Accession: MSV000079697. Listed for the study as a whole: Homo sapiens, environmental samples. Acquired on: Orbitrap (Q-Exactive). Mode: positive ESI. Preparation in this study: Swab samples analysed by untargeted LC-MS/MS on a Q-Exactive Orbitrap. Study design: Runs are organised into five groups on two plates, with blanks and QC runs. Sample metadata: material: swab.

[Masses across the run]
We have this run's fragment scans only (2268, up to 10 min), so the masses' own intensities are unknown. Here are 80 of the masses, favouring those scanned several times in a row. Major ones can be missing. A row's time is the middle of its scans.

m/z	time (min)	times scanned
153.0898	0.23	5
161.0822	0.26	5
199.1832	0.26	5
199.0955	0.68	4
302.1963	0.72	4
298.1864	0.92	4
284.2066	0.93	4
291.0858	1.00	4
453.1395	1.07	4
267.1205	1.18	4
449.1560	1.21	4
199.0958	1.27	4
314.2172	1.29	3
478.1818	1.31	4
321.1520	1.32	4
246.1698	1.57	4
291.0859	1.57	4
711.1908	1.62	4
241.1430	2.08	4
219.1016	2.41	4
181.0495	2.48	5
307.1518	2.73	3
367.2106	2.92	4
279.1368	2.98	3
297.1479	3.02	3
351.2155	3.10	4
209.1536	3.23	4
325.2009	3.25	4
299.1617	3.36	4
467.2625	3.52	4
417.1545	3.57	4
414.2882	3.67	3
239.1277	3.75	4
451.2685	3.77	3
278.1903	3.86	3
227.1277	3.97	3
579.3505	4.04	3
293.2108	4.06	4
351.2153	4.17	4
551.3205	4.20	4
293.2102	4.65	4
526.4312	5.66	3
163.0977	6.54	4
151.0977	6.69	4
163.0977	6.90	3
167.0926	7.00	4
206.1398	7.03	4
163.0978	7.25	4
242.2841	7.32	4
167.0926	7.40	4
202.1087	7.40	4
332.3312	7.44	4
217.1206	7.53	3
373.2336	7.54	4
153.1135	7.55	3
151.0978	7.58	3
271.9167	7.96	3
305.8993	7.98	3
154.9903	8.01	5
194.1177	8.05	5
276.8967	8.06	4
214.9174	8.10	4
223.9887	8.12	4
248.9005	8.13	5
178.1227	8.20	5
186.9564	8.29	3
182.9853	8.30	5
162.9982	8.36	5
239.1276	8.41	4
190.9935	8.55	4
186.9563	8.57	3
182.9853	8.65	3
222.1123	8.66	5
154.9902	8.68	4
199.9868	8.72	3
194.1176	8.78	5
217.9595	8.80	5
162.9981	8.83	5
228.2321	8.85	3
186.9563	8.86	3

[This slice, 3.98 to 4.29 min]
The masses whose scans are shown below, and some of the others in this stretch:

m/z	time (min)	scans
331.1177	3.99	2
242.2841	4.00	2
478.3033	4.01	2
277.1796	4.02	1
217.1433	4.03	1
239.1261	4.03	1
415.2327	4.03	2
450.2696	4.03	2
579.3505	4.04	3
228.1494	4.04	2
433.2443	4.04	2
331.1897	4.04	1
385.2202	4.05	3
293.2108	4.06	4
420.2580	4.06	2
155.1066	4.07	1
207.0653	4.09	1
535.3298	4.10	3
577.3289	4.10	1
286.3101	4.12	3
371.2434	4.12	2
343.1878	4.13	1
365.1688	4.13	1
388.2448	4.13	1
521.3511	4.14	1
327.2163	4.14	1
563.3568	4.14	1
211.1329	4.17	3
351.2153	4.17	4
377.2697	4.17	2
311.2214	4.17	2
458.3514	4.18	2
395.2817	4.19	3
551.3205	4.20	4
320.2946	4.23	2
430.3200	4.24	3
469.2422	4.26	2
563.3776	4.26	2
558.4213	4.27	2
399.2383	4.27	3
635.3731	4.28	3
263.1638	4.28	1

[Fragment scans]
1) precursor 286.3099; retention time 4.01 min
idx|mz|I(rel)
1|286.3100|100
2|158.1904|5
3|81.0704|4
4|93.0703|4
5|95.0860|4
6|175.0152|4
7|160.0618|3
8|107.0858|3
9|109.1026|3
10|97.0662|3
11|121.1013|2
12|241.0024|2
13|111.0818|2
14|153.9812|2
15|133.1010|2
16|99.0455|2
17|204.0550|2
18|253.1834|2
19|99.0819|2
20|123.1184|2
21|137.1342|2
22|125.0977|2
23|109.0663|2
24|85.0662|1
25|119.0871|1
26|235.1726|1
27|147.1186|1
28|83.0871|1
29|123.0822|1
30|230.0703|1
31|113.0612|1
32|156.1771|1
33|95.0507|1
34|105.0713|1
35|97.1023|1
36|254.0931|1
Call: Ion formula C18H40NO+; adduct and structure open. A better scan would help confirm this.

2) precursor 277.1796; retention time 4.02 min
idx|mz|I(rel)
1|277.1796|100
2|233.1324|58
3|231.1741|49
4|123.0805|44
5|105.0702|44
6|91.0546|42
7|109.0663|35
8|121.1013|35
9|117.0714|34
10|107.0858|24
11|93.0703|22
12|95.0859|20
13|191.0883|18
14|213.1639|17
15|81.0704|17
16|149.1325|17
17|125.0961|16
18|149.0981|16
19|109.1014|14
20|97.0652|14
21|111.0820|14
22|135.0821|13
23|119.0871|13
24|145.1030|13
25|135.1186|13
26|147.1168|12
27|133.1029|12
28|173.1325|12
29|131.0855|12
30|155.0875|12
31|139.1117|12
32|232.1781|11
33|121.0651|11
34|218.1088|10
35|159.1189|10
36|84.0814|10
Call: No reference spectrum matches. No confident formula. Neutral losses: CH2O2 to 231.1741, CH2O2 + H2O to 213.1639. Small ions: 121.1013 C9H13+, 107.0858 C8H11+, 105.0702 C8H9+, 93.0703 C7H9+, 91.0546 C7H7+.

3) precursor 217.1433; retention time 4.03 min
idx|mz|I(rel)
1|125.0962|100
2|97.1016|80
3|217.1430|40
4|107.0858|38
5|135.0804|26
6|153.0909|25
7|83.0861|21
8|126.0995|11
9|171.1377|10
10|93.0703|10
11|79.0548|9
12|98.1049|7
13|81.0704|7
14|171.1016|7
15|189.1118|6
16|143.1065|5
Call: Fragments: 171.1377 C10H19O2+, 153.0909 C9H13O2+, 107.0858 C8H11+, 97.1016 C7H13+, 93.0703 C7H9+, 83.0861 C6H11+. Tentatively azelaic acid monoethyl ester, CCOC(=O)CCCCCCCC(=O)O (C11H20O4, [M+H]+).
Candidates for C11H20O4 [M+H]+, with the chance of each: azelaic acid monoethyl ester, CCOC(=O)CCCCCCCC(=O)O (55%) | Undecanedioic acid, O=C(O)CCCCCCCCCC(=O)O (3%) | not listed (42%)

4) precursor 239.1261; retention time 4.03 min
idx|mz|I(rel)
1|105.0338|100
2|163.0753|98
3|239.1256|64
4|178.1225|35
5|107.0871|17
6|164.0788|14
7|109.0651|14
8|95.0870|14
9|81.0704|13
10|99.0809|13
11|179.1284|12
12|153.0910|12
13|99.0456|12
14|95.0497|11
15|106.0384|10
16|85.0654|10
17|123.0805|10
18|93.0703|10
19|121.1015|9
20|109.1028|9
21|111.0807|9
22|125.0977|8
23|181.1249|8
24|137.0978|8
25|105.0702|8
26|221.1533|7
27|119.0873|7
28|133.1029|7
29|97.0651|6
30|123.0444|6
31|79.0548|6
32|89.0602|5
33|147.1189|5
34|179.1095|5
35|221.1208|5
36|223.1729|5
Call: Comes out with scan 3, and the two masses fit one molecule, C11H20O4, as [M+H]+ there and [M+Na]+ here. So this ion is probably C11H20NaO4+.

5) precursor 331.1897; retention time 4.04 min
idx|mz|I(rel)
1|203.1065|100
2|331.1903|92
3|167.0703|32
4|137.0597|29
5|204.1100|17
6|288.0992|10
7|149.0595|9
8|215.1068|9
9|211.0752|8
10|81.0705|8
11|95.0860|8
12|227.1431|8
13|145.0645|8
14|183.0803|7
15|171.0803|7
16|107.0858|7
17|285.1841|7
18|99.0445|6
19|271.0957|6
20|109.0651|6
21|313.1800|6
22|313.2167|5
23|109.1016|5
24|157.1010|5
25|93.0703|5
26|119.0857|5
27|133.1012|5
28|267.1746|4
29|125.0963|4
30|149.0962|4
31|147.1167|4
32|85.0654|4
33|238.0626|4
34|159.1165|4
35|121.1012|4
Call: Assigned ions: 215.1068 C14H15O2+, 203.1065 C13H15O2+, 167.0703 C9H11O3+, 149.0595 C9H9O2+, 137.0597 C8H9O2+, 81.0705 C6H9+. [M+H]+ of C20H26O4; a weak lead is 15-Hydroxy-7-oxodehydroabietic acid, CC(C)(O)c1ccc2c(c1)C(=O)CC1C(C)(C(=O)O)CCCC21C or something close to it.
Candidates for C20H26O4 [M+H]+, with the chance of each: 15-Hydroxy-7-oxodehydroabietic acid, CC(C)(O)c1ccc2c(c1)C(=O)CC1C(C)(C(=O)O)CCCC21C (20%) | not listed (80%)

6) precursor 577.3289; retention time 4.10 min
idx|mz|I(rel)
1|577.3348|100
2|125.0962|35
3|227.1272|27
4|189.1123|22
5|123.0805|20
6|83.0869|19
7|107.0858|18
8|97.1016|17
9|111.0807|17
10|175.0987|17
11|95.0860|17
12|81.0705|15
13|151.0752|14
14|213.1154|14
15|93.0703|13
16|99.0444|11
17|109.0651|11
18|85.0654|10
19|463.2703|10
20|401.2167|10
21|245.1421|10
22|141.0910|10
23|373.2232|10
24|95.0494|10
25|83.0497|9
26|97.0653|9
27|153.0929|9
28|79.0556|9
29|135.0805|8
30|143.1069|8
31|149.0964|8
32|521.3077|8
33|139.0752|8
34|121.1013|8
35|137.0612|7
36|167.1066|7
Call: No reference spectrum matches. Ranked ion formulas (unconfirmed): C31H49N2O6S+, score 0.10. Small ions: 111.0807 C7H11O+, 107.0858 C8H11+, 97.1016 C7H13+, 95.0860 C7H11+, 81.0705 C6H9+.

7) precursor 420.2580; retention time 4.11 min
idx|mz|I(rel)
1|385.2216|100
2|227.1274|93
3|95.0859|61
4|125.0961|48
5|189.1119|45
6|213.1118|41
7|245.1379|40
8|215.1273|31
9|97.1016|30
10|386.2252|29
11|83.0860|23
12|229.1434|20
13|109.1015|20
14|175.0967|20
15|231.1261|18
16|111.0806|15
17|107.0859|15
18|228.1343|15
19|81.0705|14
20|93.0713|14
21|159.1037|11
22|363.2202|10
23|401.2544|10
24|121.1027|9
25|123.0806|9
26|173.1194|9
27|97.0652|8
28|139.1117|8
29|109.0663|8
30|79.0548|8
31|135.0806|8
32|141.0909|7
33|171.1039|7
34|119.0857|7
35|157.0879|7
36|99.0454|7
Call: Assigned ions: 385.2216 C20H33O7+, 227.1274 C12H19O4+, 95.0859 C7H11+. Tentative composition C20H38NO8+.

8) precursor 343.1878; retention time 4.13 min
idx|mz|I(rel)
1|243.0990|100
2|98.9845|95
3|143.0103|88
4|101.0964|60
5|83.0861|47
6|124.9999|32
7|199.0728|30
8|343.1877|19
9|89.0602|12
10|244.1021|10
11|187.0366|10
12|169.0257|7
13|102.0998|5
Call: Fragment formulas: 243.0990 C8H20O6P+, 98.9845 H4O4P+. Tentatively bis(2-butoxyethyl) 2-hydroxyethyl phosphate, CCCCOCCOP(=O)(OCCO)OCCOCCCC (C14H31O7P, [M+H]+). Likely class: Organic phosphoric acids and derivatives.
Candidates for C14H31O7P [M+H]+, with the chance of each: bis(2-butoxyethyl) 2-hydroxyethyl phosphate, CCCCOCCOP(=O)(OCCO)OCCOCCCC (63%) | CCCCOCCOCCOP(=O)(O)OCCOCCCC (in silico) (5%) | not listed (32%)

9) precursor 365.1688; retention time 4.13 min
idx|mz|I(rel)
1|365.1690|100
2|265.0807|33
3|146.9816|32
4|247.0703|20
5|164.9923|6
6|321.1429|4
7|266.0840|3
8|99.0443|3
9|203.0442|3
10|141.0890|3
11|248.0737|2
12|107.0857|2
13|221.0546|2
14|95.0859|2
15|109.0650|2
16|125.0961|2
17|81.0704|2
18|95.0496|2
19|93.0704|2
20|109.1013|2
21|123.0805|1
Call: Appears at about the same time as scan 8, and together they fit one molecule, C14H31O7P, as [M+H]+ there and [M+Na]+ here. [M+Na]+ of C14H31O7P, probably bis(2-butoxyethyl) 2-hydroxyethyl phosphate, CCCCOCCOP(=O)(OCCO)OCCOCCCC. Likely class: Organic phosphoric acids and derivatives.
Candidates for C14H31O7P [M+Na]+, with the chance of each: bis(2-butoxyethyl) 2-hydroxyethyl phosphate, CCCCOCCOP(=O)(OCCO)OCCOCCCC (71%) | not listed (29%)

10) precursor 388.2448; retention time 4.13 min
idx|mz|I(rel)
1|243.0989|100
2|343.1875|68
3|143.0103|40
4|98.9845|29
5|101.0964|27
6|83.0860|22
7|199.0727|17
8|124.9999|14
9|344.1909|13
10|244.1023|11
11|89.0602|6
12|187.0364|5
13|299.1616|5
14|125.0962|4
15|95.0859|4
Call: Ion C16H39NO7P+, likely [M+NH4]+ of C16H35O7P; structure open.

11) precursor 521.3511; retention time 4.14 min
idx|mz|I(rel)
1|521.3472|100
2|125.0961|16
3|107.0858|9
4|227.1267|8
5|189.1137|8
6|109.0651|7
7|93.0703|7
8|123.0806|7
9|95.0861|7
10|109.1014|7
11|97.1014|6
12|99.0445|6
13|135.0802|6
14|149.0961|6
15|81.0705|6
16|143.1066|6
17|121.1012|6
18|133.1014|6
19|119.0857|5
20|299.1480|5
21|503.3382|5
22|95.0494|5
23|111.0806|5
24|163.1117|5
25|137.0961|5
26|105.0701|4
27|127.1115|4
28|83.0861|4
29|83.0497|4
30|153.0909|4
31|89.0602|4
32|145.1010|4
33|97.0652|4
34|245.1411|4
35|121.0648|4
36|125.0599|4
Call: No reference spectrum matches. No confident formula. Small ions: 109.1014 C8H13+, 109.0651 C7H9O+, 107.0858 C8H11+, 95.0861 C7H11+, 93.0703 C7H9+.

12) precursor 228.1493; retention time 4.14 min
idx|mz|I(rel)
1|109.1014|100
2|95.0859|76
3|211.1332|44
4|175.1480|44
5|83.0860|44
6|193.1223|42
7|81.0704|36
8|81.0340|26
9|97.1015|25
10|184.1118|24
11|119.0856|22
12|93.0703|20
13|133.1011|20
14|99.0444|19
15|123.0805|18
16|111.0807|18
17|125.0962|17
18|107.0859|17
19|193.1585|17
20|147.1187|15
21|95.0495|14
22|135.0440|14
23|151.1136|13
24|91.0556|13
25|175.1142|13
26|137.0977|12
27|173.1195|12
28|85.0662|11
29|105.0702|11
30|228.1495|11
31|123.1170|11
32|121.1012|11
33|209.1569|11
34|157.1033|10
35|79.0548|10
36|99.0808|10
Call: Peaks explained: 109.1014 C8H13+, 95.0859 C7H11+, 83.0860 C6H11+. Tentative composition C14H18N3+.

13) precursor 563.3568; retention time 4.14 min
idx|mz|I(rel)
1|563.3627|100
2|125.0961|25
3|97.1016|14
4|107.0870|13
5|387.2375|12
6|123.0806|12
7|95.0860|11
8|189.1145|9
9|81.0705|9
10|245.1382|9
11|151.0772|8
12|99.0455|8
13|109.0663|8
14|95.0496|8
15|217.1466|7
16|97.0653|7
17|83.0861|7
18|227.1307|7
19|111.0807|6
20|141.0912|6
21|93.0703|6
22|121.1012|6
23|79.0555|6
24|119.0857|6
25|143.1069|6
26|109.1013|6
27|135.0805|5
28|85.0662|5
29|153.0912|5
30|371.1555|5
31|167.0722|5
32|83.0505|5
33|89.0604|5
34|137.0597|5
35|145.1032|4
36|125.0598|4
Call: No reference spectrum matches. No confident formula. Small ions: 97.1016 C7H13+, 97.0653 C6H9O+, 95.0860 C7H11+, 95.0496 C6H7O+, 81.0705 C6H9+.

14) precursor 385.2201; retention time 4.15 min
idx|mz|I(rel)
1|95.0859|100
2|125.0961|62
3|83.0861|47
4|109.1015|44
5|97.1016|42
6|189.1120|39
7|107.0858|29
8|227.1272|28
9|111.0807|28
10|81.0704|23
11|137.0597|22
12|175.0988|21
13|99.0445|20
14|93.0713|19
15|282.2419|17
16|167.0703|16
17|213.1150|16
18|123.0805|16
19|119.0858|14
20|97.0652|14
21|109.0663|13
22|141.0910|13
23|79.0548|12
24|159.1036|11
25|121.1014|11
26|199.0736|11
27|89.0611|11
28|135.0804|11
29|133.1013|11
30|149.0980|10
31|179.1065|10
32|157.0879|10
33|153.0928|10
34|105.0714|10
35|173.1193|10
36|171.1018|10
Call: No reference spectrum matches. Ranked ion formulas (unconfirmed): C20H33O7+, score 0.14. Small ions: 109.1015 C8H13+, 107.0858 C8H11+, 97.1016 C7H13+, 95.0859 C7H11+, 83.0861 C6H11+.

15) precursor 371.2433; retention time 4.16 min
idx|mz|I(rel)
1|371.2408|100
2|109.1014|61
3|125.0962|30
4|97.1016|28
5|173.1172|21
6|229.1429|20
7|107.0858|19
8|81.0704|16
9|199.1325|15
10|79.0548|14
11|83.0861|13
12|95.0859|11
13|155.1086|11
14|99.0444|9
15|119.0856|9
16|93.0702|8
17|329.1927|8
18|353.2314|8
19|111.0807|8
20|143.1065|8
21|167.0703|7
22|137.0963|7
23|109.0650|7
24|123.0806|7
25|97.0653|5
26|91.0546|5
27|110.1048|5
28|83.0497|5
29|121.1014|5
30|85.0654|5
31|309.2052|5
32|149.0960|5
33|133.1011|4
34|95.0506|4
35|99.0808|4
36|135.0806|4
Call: Tentative composition C20H35O6+. A better scan would help confirm this.

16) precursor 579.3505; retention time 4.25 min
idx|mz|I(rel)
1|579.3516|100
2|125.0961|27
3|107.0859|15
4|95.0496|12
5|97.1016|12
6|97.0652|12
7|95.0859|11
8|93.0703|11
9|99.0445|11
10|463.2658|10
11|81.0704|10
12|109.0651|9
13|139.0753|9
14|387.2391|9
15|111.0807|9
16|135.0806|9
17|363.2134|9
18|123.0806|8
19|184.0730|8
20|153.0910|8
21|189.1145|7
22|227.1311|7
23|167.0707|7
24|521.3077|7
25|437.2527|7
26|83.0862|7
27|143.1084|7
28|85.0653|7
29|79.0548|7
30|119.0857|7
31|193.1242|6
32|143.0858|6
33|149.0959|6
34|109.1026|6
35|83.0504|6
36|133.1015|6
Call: Tentative composition C32H51O9+. A better scan would help confirm this.

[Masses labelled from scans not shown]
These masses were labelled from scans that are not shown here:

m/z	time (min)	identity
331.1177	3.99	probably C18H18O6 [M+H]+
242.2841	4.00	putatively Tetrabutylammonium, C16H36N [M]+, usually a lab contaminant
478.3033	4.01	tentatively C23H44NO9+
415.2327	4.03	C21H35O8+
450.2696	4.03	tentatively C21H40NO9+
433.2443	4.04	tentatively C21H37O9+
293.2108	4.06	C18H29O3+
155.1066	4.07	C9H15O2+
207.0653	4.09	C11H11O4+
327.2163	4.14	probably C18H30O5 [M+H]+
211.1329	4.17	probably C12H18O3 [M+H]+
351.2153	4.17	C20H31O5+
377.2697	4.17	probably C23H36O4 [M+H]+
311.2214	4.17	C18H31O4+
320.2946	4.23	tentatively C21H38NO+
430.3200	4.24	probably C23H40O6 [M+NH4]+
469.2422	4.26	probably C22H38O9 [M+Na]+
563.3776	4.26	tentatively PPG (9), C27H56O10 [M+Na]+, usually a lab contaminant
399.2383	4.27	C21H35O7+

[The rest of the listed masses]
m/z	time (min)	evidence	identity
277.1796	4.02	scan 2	unknown
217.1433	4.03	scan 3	tentatively azelaic acid monoethyl ester, C11H20O4 [M+H]+
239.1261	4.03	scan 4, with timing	probably [M+Na]+ of the molecule that gives 217.1433 (tentatively azelaic acid monoethyl ester)
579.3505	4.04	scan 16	tentatively C32H51O9+
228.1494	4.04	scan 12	tentatively C14H18N3+
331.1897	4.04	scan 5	tentatively 15-Hydroxy-7-oxodehydroabietic acid or an isomer, C20H26O4 [M+H]+
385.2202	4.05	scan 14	unknown
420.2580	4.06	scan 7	tentatively C20H38NO8+
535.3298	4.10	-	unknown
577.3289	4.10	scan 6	unknown
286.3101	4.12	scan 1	probably C18H40NO+
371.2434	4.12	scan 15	tentatively C20H35O6+
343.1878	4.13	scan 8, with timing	probably [M+H]+ of the molecule that gives 365.1688 (likely bis(2-butoxyethyl) 2-hydroxyethyl phosphate), usually a lab contaminant
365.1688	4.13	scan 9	likely bis(2-butoxyethyl) 2-hydroxyethyl phosphate, C14H31O7P [M+Na]+, usually a lab contaminant
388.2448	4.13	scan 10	probably C16H35O7P [M+NH4]+
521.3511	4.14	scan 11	unknown
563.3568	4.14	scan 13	unknown
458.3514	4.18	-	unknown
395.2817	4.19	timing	probably [M+H-H2O]+ of the molecule that gives 430.3200 (C23H40O6)
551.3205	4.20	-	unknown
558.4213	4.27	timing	probably [M+NH4]+ of the molecule that gives 563.3776 (tentatively PPG (9)), usually a lab contaminant
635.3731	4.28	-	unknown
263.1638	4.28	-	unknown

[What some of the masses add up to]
- At 4.03 min, 2 masses probably come from one molecule, tentatively azelaic acid monoethyl ester (C11H20O4): 217.1433 [M+H]+ and 239.1261 [M+Na]+.
- At 4.13 min, 2 masses probably come from one molecule, likely bis(2-butoxyethyl) 2-hydroxyethyl phosphate (C14H31O7P), usually a lab contaminant: 365.1688 [M+Na]+ and 343.1878 [M+H]+.
- At 4.24 min, 2 masses probably come from one molecule, C23H40O6: 430.3200 [M+NH4]+ and 395.2817 [M+H-H2O]+.
- At 4.26 min, 2 masses probably come from one molecule, tentatively PPG (9) (C27H56O10), usually a lab contaminant: 563.3776 [M+Na]+ and 558.4213 [M+NH4]+.